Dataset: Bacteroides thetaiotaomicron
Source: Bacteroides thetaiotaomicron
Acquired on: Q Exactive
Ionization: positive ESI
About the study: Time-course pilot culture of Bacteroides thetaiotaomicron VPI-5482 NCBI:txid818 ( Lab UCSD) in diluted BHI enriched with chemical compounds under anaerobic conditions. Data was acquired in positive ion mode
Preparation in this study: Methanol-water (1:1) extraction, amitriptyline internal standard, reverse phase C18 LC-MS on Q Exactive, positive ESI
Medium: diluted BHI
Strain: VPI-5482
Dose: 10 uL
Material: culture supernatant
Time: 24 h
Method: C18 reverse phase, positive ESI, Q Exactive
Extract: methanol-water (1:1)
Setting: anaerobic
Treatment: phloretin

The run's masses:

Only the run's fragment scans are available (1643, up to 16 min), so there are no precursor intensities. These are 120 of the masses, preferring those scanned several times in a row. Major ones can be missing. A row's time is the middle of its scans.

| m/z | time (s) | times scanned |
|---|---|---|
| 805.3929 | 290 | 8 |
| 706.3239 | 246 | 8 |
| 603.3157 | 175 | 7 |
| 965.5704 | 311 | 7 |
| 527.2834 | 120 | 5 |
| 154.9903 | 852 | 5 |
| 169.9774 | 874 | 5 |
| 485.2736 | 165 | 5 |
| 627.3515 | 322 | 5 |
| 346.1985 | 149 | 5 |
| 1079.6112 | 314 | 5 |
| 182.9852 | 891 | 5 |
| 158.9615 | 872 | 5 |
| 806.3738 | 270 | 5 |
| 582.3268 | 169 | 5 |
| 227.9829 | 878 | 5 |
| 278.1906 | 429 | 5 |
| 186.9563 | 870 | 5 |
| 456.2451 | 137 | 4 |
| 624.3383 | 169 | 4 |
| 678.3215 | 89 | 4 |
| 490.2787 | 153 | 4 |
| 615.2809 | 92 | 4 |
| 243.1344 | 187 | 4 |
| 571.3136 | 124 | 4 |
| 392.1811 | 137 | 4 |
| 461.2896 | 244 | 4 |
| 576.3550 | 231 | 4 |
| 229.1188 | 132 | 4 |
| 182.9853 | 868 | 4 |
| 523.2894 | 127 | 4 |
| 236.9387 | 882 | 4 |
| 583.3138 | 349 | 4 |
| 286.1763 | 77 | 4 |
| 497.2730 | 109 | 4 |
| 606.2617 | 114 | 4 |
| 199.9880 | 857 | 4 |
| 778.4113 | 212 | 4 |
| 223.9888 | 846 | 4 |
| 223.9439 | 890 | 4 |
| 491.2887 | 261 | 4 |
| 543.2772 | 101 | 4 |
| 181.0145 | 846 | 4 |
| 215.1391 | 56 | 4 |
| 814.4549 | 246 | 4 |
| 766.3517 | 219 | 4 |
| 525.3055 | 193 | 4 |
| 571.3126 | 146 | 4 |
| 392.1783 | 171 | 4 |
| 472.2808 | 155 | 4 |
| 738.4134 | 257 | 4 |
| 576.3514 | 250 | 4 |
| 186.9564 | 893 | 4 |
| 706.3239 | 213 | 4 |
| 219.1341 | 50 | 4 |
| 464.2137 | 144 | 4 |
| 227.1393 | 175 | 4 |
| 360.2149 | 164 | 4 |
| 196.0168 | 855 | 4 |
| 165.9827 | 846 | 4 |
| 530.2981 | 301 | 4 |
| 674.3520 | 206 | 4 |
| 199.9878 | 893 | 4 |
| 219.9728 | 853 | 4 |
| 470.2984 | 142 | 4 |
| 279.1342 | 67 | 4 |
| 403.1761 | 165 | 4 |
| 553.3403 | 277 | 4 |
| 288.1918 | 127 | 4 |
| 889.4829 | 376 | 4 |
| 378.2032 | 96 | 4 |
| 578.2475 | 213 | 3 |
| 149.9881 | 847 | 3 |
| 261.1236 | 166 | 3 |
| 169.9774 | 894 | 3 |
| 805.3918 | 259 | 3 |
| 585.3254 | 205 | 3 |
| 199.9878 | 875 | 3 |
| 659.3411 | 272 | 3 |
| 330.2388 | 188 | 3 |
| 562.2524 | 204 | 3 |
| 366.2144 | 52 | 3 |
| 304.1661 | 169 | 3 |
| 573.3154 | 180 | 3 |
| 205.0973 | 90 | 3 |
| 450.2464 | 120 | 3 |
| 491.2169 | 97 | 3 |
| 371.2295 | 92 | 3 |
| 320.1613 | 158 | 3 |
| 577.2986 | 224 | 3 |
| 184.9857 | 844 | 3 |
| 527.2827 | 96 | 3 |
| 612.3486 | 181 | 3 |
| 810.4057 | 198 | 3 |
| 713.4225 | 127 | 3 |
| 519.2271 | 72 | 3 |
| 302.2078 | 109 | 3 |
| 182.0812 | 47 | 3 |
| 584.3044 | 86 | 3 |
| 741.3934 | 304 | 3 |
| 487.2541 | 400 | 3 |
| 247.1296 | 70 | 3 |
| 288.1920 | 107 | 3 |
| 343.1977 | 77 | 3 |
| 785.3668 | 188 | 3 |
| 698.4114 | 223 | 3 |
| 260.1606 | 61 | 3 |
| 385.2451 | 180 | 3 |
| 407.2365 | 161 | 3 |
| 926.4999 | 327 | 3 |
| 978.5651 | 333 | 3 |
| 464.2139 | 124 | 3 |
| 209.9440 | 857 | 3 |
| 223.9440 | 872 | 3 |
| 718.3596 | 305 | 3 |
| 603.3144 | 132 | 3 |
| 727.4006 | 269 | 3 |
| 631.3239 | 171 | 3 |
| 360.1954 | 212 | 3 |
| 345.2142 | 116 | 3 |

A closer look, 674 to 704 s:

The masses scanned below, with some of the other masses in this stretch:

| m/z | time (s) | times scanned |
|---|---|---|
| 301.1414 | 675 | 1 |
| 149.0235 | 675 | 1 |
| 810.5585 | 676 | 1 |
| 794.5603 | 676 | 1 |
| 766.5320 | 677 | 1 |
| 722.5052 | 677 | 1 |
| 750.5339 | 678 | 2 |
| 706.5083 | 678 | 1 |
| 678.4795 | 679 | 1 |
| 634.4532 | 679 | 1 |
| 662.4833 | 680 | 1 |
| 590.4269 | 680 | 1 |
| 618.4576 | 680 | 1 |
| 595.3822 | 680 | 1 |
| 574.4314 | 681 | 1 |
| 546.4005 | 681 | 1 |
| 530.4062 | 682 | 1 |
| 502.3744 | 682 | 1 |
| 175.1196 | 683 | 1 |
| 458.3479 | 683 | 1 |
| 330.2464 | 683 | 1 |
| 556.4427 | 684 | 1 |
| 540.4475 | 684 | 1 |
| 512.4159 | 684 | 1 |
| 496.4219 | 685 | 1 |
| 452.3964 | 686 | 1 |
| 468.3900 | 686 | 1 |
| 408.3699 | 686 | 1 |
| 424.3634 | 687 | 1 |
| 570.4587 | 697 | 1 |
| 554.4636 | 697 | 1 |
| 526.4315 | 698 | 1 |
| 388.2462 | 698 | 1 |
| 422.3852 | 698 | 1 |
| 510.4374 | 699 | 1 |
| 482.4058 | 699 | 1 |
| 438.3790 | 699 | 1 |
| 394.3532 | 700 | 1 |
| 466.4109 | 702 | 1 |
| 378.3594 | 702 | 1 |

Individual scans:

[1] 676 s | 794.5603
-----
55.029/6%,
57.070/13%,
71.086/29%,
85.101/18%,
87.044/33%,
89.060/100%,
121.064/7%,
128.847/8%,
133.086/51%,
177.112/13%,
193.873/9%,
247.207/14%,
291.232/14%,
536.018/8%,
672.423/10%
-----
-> Low-mass fragments fit 133.086 C6H13O3+, 89.060 C4H9O2+, 87.044 C4H7O2+, 85.101 C6H13+, 71.086 C5H11+, 57.070 C4H9+, 55.029 C2H3N2+. No confident formula. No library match.

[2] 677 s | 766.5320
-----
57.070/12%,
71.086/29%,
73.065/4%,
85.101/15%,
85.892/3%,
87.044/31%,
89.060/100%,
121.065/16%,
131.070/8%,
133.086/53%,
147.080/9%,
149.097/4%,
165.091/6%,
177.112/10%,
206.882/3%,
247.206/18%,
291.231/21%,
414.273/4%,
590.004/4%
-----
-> Tentatively CCCCCCCCCc1ccc(OCCOCCOCCOCCOCCOCCOCCOCCOCCOCCOCCOCCO)cc1 or a related isomer (C39H72O13, [M+NH4]+). Likely class: Phenol ethers.
Annotated peaks: 247.206 = C17H27O+; 177.112 = C8H17O4+; 165.091 = C10H13O2+; 147.080 = C10H11O+; 133.086 = C6H13O3+; 131.070 = C6H11O3+; 121.065 = C8H9O+; 89.060 = C4H9O2+; 87.044 = C4H7O2+; 85.101 = C6H13+; 73.065 = C4H9O+; 71.086 = C5H11+; 57.070 = C4H9+
Chance of each structure for C39H72O13 [M+NH4]+: 0.34 CCCCCCCCCc1ccc(OCCOCCOCCOCCOCCOCCOCCOCCOCCOCCOCCOCCO)cc1; 0.10 CCCCCCC(C)(C)c1ccc(OCCOCCOCCOCCOCCOCCOCCOCCOCCOCCOCCOCCO)cc1; 0.06 CCC(C)CCC(CC)c1ccc(OCCOCCOCCOCCOCCOCCOCCOCCOCCOCCOCCOCCO)cc1; 0.03 CCCCC(CCCC)c1ccc(OCCOCCOCCOCCOCCOCCOCCOCCOCCOCCOCCOCCO)cc1; 0.47 other

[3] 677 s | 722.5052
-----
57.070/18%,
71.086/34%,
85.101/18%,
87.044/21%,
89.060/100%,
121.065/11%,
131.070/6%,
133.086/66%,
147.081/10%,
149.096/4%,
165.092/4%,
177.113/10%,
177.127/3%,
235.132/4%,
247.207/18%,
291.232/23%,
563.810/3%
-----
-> Tentatively CCCCCCCCCc1ccc(OCCOCCOCCOCCOCCOCCOCCOCCOCCOCCOCCO)cc1 or a related isomer (C37H68O12, [M+NH4]+). Likely class: Phenol ethers.
Annotated peaks: 291.232 = C19H31O2+; 177.113 = C8H17O4+; 165.092 = C10H13O2+; 147.081 = C10H11O+; 133.086 = C6H13O3+; 131.070 = C6H11O3+; 121.065 = C8H9O+; 89.060 = C4H9O2+; 87.044 = C4H7O2+; 85.101 = C6H13+; 71.086 = C5H11+; 57.070 = C4H9+
Chance of each structure for C37H68O12 [M+NH4]+: 0.37 CCCCCCCCCc1ccc(OCCOCCOCCOCCOCCOCCOCCOCCOCCOCCOCCO)cc1; 0.11 CCCCCCC(C)(C)c1ccc(OCCOCCOCCOCCOCCOCCOCCOCCOCCOCCOCCO)cc1; 0.06 CCC(C)CCC(CC)c1ccc(OCCOCCOCCOCCOCCOCCOCCOCCOCCOCCOCCO)cc1; 0.46 other

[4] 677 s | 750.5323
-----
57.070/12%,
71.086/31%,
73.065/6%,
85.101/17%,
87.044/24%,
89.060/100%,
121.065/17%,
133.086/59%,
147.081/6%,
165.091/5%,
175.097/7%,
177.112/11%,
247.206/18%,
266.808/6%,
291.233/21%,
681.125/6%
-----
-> Low-mass fragments fit 133.086 C6H13O3+, 121.065 C8H9O+, 89.060 C4H9O2+, 87.044 C4H7O2+, 85.101 C6H13+, 73.065 C4H9O+, 71.086 C5H11+, 57.070 C4H9+. No confident formula. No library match.

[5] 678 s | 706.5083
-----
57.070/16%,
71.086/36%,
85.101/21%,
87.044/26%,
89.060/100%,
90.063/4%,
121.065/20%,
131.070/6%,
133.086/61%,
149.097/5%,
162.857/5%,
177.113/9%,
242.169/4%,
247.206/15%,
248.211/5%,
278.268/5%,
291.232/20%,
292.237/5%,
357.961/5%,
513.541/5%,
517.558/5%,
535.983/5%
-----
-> Tentatively CCCCCCCCCc1ccc(OCCOCCOCCOCCOCCOCCOCCOCCOCCOCCOCC)cc1 or a related isomer (C37H68O11, [M+NH4]+).
Annotated peaks: 291.232 = C19H31O2+; 247.206 = C17H27O+; 149.097 = C10H13O+; 131.070 = C6H11O3+; 121.065 = C8H9O+; 87.044 = C4H7O2+; 85.101 = C6H13+; 71.086 = C5H11+; 57.070 = C4H9+
Chance of each structure for C37H68O11 [M+NH4]+: 0.23 CCCCCCCCCc1ccc(OCCOCCOCCOCCOCCOCCOCCOCCOCCOCCOCC)cc1; 0.04 CCCCCCCCCCCc1ccc(OCCOCCOCCOCCOCCOCCOCCOCCOCCOCCO)cc1 (in silico); 0.73 other

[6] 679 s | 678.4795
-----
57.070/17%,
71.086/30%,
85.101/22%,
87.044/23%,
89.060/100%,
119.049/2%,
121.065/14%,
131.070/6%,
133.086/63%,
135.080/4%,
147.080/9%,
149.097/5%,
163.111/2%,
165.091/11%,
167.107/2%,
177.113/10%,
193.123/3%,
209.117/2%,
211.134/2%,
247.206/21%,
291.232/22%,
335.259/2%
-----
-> Tentatively CCCCCCCCCc1ccc(OCCOCCOCCOCCOCCOCCOCCOCCOCCOCCO)cc1 or a related isomer (C35H64O11, [M+NH4]+).
Annotated peaks: 291.232 = C19H31O2+; 247.206 = C17H27O+; 177.113 = C8H17O4+; 165.091 = C10H13O2+; 149.097 = C10H13O+; 147.080 = C10H11O+; 133.086 = C6H13O3+; 131.070 = C6H11O3+; 121.065 = C8H9O+; 89.060 = C4H9O2+; 87.044 = C4H7O2+; 85.101 = C6H13+; 71.086 = C5H11+; 57.070 = C4H9+
Chance of each structure for C35H64O11 [M+NH4]+: 0.17 CCCCCCCCCc1ccc(OCCOCCOCCOCCOCCOCCOCCOCCOCCOCCO)cc1; 0.14 CCCCCCC(C)(C)c1ccc(OCCOCCOCCOCCOCCOCCOCCOCCOCCOCCO)cc1; 0.06 CC(C)CC(C)CC(C)c1ccc(OCCOCCOCCOCCOCCOCCOCCOCCOCCOCCO)cc1; 0.63 other

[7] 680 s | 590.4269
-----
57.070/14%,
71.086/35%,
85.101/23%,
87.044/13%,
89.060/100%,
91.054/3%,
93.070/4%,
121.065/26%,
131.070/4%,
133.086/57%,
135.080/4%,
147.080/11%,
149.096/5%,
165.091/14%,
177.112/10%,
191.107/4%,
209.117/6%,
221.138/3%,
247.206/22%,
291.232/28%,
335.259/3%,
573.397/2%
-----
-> Tentatively CCCCCCCCCc1ccc(OCCOCCOCCOCCOCCOCCOCCOCCO)cc1 or a related isomer (C31H56O9, [M+NH4]+).
Annotated peaks: 291.232 = C19H31O2+; 247.206 = C17H27O+; 209.117 = C12H17O3+; 165.091 = C10H13O2+; 149.096 = C10H13O+; 147.080 = C10H11O+; 135.080 = C9H11O+; 121.065 = C8H9O+; 87.044 = C4H7O2+; 85.101 = C6H13+; 71.086 = C5H11+; 57.070 = C4H9+
Chance of each structure for C31H56O9 [M+NH4]+: 0.30 CCCCCCCCCc1ccc(OCCOCCOCCOCCOCCOCCOCCOCCO)cc1; 0.20 CCCCCCC(C)(C)c1ccc(OCCOCCOCCOCCOCCOCCOCCOCCO)cc1; 0.50 other

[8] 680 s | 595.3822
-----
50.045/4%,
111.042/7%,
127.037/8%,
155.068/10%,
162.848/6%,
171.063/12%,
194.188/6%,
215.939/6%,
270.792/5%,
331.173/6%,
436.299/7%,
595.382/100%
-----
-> Appears at about the same time as scan 7, and together they fit one molecule, C31H56O9, as [M+NH4]+ there and [M+Na]+ here. Tentatively CCCCCCCCCc1ccc(OCCOCCOCCOCCOCCOCCOCCOCCO)cc1 or a related isomer (C31H56O9, [M+Na]+). Likely class: Phenol ethers. Another ion of the same compound would help confirm this.
Annotated peaks: 595.382 = C31H56NaO9+ precursor; 331.173 = C14H28NaO7+; 171.063 = C6H12NaO4+; 155.068 = C6H12NaO3+; 127.037 = C4H8NaO3+; 111.042 = C4H8NaO2+

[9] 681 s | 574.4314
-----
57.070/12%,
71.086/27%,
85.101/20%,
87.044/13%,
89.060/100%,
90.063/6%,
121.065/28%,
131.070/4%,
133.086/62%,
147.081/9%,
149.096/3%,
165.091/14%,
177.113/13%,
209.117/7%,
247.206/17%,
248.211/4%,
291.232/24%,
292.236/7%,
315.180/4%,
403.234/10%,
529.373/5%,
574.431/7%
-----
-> Tentatively CCCCCCCCCc1ccc(OCCOCCOCCOCCOCCOCCOCCOCC)cc1 or a related isomer (C31H56O8, [M+NH4]+).
Annotated peaks: 574.431 = C31H60NO8+ precursor; 529.373 = C29H53O8+ (C2H7N lost); 403.234 = C20H35O8+; 291.232 = C19H31O2+; 247.206 = C17H27O+; 209.117 = C12H17O3+; 165.091 = C10H13O2+; 147.081 = C10H11O+; 131.070 = C6H11O3+; 121.065 = C8H9O+; 87.044 = C4H7O2+; 85.101 = C6H13+; 71.086 = C5H11+; 57.070 = C4H9+

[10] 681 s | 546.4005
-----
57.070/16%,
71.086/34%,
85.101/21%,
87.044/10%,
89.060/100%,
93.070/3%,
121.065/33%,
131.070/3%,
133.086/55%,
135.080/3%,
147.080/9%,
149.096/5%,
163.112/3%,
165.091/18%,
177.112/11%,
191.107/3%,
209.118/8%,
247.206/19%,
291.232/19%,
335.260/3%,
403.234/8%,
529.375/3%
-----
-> Tentatively CCCCCCCCCc1ccc(OCCOCCOCCOCCOCCOCCOCCO)cc1 or a related isomer (C29H52O8, [M+NH4]+).
Annotated peaks: 403.234 = C20H35O8+; 291.232 = C19H31O2+; 247.206 = C17H27O+; 209.118 = C12H17O3+; 165.091 = C10H13O2+; 149.096 = C10H13O+; 147.080 = C10H11O+; 121.065 = C8H9O+; 87.044 = C4H7O2+; 85.101 = C6H13+; 71.086 = C5H11+; 57.070 = C4H9+
Chance of each structure for C29H52O8 [M+NH4]+: 0.22 CCCCCCCCCc1ccc(OCCOCCOCCOCCOCCOCCOCCO)cc1; 0.18 CCCCCCC(C)(C)c1ccc(OCCOCCOCCOCCOCCOCCOCCO)cc1; 0.60 other

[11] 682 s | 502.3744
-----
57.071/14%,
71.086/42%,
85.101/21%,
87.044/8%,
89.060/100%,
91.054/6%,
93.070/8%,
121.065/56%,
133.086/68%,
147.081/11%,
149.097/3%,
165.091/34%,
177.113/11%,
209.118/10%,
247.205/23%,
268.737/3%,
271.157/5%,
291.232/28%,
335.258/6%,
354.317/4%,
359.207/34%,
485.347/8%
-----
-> Ion C27H52NO7+, likely [M+NH4]+ of C27H48O7; structure open. Likely class: Benzene and substituted derivatives.
Annotated peaks: 485.347 = C27H49O7+ (NH3 lost); 359.207 = C18H31O7+; 247.205 = C17H27O+; 209.118 = C12H17O3+; 165.091 = C10H13O2+; 147.081 = C10H11O+; 121.065 = C8H9O+; 93.070 = C7H9+; 91.054 = C7H7+; 87.044 = C4H7O2+; 85.101 = C6H13+; 71.086 = C5H11+; 57.071 = C4H9+
Chance of each structure for C27H48O7 [M+NH4]+: 0.21 CCCCCCC(C)(C)c1ccc(OCCOCCOCCOCCOCCOCCO)cc1; 0.14 CCCCCCCCCc1ccc(OCCOCCOCCOCCOCCOCCO)cc1; 0.65 other

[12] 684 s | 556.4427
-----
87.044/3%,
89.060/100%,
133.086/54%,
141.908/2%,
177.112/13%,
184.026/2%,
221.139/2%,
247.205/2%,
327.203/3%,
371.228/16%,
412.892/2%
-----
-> [M+NH4]+ of C28H58O9; probably Octaethylene glycol monododecyl ether, CCCCCCCCCCCCOCCOCCOCCOCCOCCOCCOCCOCCO or a near isomer. Likely class: Organooxygen compounds.
Annotated peaks: 371.228 = C16H35O9+; 177.112 = C8H17O4+; 133.086 = C6H13O3+; 89.060 = C4H9O2+

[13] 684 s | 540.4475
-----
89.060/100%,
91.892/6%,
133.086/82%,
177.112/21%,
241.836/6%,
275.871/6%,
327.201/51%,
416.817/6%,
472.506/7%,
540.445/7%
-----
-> Tentatively CCCCCCCCCCCCCCOCCOCCOCCOCCOCCOCCOCCO or a related isomer (C28H58O8, [M+NH4]+). Likely class: Organooxygen compounds.
Annotated peaks: 540.445 = C28H62NO8+ precursor; 327.201 = C14H31O8+

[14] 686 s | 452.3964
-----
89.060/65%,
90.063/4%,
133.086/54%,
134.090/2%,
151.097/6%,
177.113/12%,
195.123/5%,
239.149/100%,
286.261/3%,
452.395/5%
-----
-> [M+NH4]+ of C24H50O6; probably CCCCCCCCCCCCCCOCCOCCOCCOCCOCCO or a near isomer. Likely class: Organooxygen compounds.
Annotated peaks: 452.395 = C24H54NO6+ precursor; 239.149 = C10H23O6+; 195.123 = C8H19O5+; 151.097 = C6H15O4+

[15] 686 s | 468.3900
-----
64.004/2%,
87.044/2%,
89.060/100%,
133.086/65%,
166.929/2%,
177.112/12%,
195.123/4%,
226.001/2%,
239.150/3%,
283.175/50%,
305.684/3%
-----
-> Ion C24H54NO7+, likely [M+NH4]+ of C24H50O7; structure open. Likely class: Organooxygen compounds.
Annotated peaks: 283.175 = C12H27O7+
Chance of each structure for C24H50O7 [M+NH4]+: 0.38 Hexaethylene glycol monododecyl ether, CCCCCCCCCCCCOCCOCCOCCOCCOCCOCCO; 0.05 CCCCCCCCCCC(C)OCCOCCOCCOCCOCCOCCO (in silico); 0.57 other

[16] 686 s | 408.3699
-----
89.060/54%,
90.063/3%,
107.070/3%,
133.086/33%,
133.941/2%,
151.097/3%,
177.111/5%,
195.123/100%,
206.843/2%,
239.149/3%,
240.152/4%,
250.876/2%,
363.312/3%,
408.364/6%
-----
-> Ion C22H50NO5+, likely [M+NH4]+ of C22H46O5; structure open. Likely class: Organooxygen compounds.
Annotated peaks: 408.364 = C22H50NO5+ precursor; 195.123 = C8H19O5+
Chance of each structure for C22H46O5 [M+NH4]+: 0.30 2-[2-[2-(2-tetradecoxyethoxy)ethoxy]ethoxy]ethanol, CCCCCCCCCCCCCCOCCOCCOCCOCCO; 0.03 CCCCCCCCCCCCC(C)OCCOCCOCCOCCO (in silico); 0.67 other

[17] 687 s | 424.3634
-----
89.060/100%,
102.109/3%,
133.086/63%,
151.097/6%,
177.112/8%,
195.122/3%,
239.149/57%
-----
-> [M+NH4]+ of C22H46O6; probably Laureth-5, CCCCCCCCCCCCOCCOCCOCCOCCOCCO or a near isomer. Likely class: Organooxygen compounds.
Annotated peaks: 239.149 = C10H23O6+; 151.097 = C6H15O4+
Chance of each structure for C22H46O6 [M+NH4]+: 0.49 Laureth-5, CCCCCCCCCCCCOCCOCCOCCOCCOCCO; 0.17 CCCCCCCCCCC(C)OCCOCCOCCOCCOCCO; 0.09 CCCCCCCCCC(CC)OCCOCCOCCOCCOCCO; 0.04 CCCCCCCC(CCCC)OCCOCCOCCOCCOCCO; 0.21 other

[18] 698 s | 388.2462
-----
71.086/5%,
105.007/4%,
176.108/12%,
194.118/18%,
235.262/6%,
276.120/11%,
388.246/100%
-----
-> Ion C21H35NNaO4+, likely [M+Na]+ of C21H35NO4; structure open. Another ion of the same compound would help confirm this.
Annotated peaks: 388.246 = C21H35NNaO4+ precursor; 194.118 = C11H16NO2+; 176.108 = C11H14NO+; 71.086 = C5H11+

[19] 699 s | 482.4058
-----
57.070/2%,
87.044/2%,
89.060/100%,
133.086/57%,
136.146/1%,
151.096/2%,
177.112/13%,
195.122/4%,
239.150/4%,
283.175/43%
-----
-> Ion C25H56NO7+, likely [M+NH4]+ of C25H52O7; structure open.
Annotated peaks: 283.175 = C12H27O7+; 239.150 = C10H23O6+; 195.122 = C8H19O5+
Chance of each structure for C25H52O7 [M+NH4]+: 0.27 CCCCCCCCCCCCCOCCOCCOCCOCCOCCOCCO; 0.08 CCCCCCCCCCCC(C)OCCOCCOCCOCCOCCOCCO (in silico); 0.65 other

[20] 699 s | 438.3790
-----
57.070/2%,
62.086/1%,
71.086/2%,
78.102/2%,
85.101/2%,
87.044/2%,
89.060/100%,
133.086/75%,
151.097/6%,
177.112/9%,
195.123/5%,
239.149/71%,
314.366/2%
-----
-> Ion C23H52NO6+, likely [M+NH4]+ of C23H48O6; structure open. Likely class: Organooxygen compounds.
Annotated peaks: 239.149 = C10H23O6+; 195.123 = C8H19O5+; 151.097 = C6H15O4+
Chance of each structure for C23H48O6 [M+NH4]+: 0.20 2-[2-[2-[2-(2-tridecoxyethoxy)ethoxy]ethoxy]ethoxy]ethanol, CCCCCCCCCCCCCOCCOCCOCCOCCOCCO; 0.11 CCCCCCCCCCCC(C)OCCOCCOCCOCCOCCO (in silico); 0.69 other

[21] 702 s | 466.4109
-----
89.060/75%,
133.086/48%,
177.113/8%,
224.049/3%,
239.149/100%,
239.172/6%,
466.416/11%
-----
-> Ion C25H56NO6+, likely [M+NH4]+ of C25H52O6; structure open.
Annotated peaks: 466.416 = C25H56NO6+ precursor; 239.149 = C10H23O6+
Chance of each structure for C25H52O6 [M+NH4]+: 0.29 CCCCCCCCCCCCCCCOCCOCCOCCOCCOCCO; 0.06 CCCCCCCCCCCCCC(C)OCCOCCOCCOCCOCCO (in silico); 0.65 other

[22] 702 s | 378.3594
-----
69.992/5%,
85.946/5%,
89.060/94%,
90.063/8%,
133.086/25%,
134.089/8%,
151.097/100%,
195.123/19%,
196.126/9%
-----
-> Best ion formula, uncertain: C21H48NO4+.
Annotated peaks: 151.097 = C6H15O4+
Chance of each structure for C21H44O4 [M+NH4]+: 0.47 2-[2-(2-pentadecoxyethoxy)ethoxy]ethanol, CCCCCCCCCCCCCCCOCCOCCOCCO; 0.53 other

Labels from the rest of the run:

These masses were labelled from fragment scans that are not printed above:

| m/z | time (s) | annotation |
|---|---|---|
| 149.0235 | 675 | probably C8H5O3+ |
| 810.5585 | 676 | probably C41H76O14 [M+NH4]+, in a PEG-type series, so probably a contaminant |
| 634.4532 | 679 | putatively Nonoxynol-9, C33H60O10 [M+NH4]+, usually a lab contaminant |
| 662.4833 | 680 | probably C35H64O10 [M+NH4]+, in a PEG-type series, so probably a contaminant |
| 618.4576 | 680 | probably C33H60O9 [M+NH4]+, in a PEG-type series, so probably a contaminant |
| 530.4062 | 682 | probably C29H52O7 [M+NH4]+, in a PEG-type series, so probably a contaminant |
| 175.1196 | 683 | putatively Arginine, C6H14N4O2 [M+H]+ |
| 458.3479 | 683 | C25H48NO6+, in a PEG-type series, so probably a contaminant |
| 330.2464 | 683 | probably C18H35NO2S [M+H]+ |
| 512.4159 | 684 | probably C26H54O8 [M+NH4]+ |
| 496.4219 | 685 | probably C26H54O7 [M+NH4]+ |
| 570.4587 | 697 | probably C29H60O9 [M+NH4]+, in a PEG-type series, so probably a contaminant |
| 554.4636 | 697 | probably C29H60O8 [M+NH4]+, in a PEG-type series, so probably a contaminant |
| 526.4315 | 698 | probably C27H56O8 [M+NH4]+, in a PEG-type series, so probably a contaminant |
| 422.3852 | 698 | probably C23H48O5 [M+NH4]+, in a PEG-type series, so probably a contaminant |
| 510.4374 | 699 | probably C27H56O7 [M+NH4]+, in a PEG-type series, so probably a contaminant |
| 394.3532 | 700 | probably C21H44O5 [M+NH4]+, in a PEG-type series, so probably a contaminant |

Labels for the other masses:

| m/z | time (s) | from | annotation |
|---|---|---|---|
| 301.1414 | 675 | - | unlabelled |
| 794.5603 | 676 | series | probably a PEG-type polymer or detergent, in a series 44.026 Da apart in neutral mass |
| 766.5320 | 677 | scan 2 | tentatively CCCCCCCCCc1ccc(OCCOCCOCCOCCOCCOCCOCCOCCOCCOCCOCCOCCO)cc1 or an isomer, C39H72O13 [M+NH4]+, usually a lab contaminant |
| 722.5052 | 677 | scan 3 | tentatively CCCCCCCCCc1ccc(OCCOCCOCCOCCOCCOCCOCCOCCOCCOCCOCCO)cc1 or an isomer, C37H68O12 [M+NH4]+, usually a lab contaminant |
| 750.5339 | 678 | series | probably a PEG-type polymer or detergent, in a series 44.026 Da apart in neutral mass |
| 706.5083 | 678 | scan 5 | tentatively CCCCCCCCCc1ccc(OCCOCCOCCOCCOCCOCCOCCOCCOCCOCCOCC)cc1 or an isomer, C37H68O11 [M+NH4]+, usually a lab contaminant |
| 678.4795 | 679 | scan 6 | tentatively CCCCCCCCCc1ccc(OCCOCCOCCOCCOCCOCCOCCOCCOCCOCCO)cc1 or an isomer, C35H64O11 [M+NH4]+, usually a lab contaminant |
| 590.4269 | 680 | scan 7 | tentatively CCCCCCCCCc1ccc(OCCOCCOCCOCCOCCOCCOCCOCCO)cc1 or an isomer, C31H56O9 [M+NH4]+, usually a lab contaminant |
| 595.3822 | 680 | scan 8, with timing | probably [M+Na]+ of the molecule that gives 590.4269 (tentatively CCCCCCCCCc1ccc(OCCOCCOCCOCCOCCOCCOCCOCCO)cc1 or an isomer), usually a lab contaminant |
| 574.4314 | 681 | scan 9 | tentatively CCCCCCCCCc1ccc(OCCOCCOCCOCCOCCOCCOCCOCC)cc1 or an isomer, C31H56O8 [M+NH4]+, usually a lab contaminant |
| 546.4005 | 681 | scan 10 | tentatively CCCCCCCCCc1ccc(OCCOCCOCCOCCOCCOCCOCCO)cc1 or an isomer, C29H52O8 [M+NH4]+, usually a lab contaminant |
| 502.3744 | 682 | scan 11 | probably C27H48O7 [M+NH4]+, in a PEG-type series, so probably a contaminant |
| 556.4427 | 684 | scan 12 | likely Octaethylene glycol monododecyl ether or an isomer, C28H58O9 [M+NH4]+, usually a lab contaminant |
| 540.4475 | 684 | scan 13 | tentatively CCCCCCCCCCCCCCOCCOCCOCCOCCOCCOCCOCCO or an isomer, C28H58O8 [M+NH4]+, usually a lab contaminant |
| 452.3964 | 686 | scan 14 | likely CCCCCCCCCCCCCCOCCOCCOCCOCCOCCO or an isomer, C24H50O6 [M+NH4]+, usually a lab contaminant |
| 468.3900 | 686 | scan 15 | probably C24H50O7 [M+NH4]+ |
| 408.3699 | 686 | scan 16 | probably C22H46O5 [M+NH4]+ |
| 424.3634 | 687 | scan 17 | likely Laureth-5 or an isomer, C22H46O6 [M+NH4]+, usually a lab contaminant |
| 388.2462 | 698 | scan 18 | probably C21H35NO4 [M+Na]+ |
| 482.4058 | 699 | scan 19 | probably C25H52O7 [M+NH4]+, in a PEG-type series, so probably a contaminant |
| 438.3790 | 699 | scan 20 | probably C23H48O6 [M+NH4]+, in a PEG-type series, so probably a contaminant |
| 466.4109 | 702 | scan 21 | probably C25H52O6 [M+NH4]+, in a PEG-type series, so probably a contaminant |
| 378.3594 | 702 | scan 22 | tentatively C21H48NO4+, in a PEG-type series, so probably a contaminant |

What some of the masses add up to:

- At 680 s, 2 masses probably come from one molecule, tentatively CCCCCCCCCc1ccc(OCCOCCOCCOCCOCCOCCOCCOCCO)cc1 or an isomer (C31H56O9), usually a lab contaminant: 590.4269 [M+NH4]+ and 595.3822 [M+Na]+.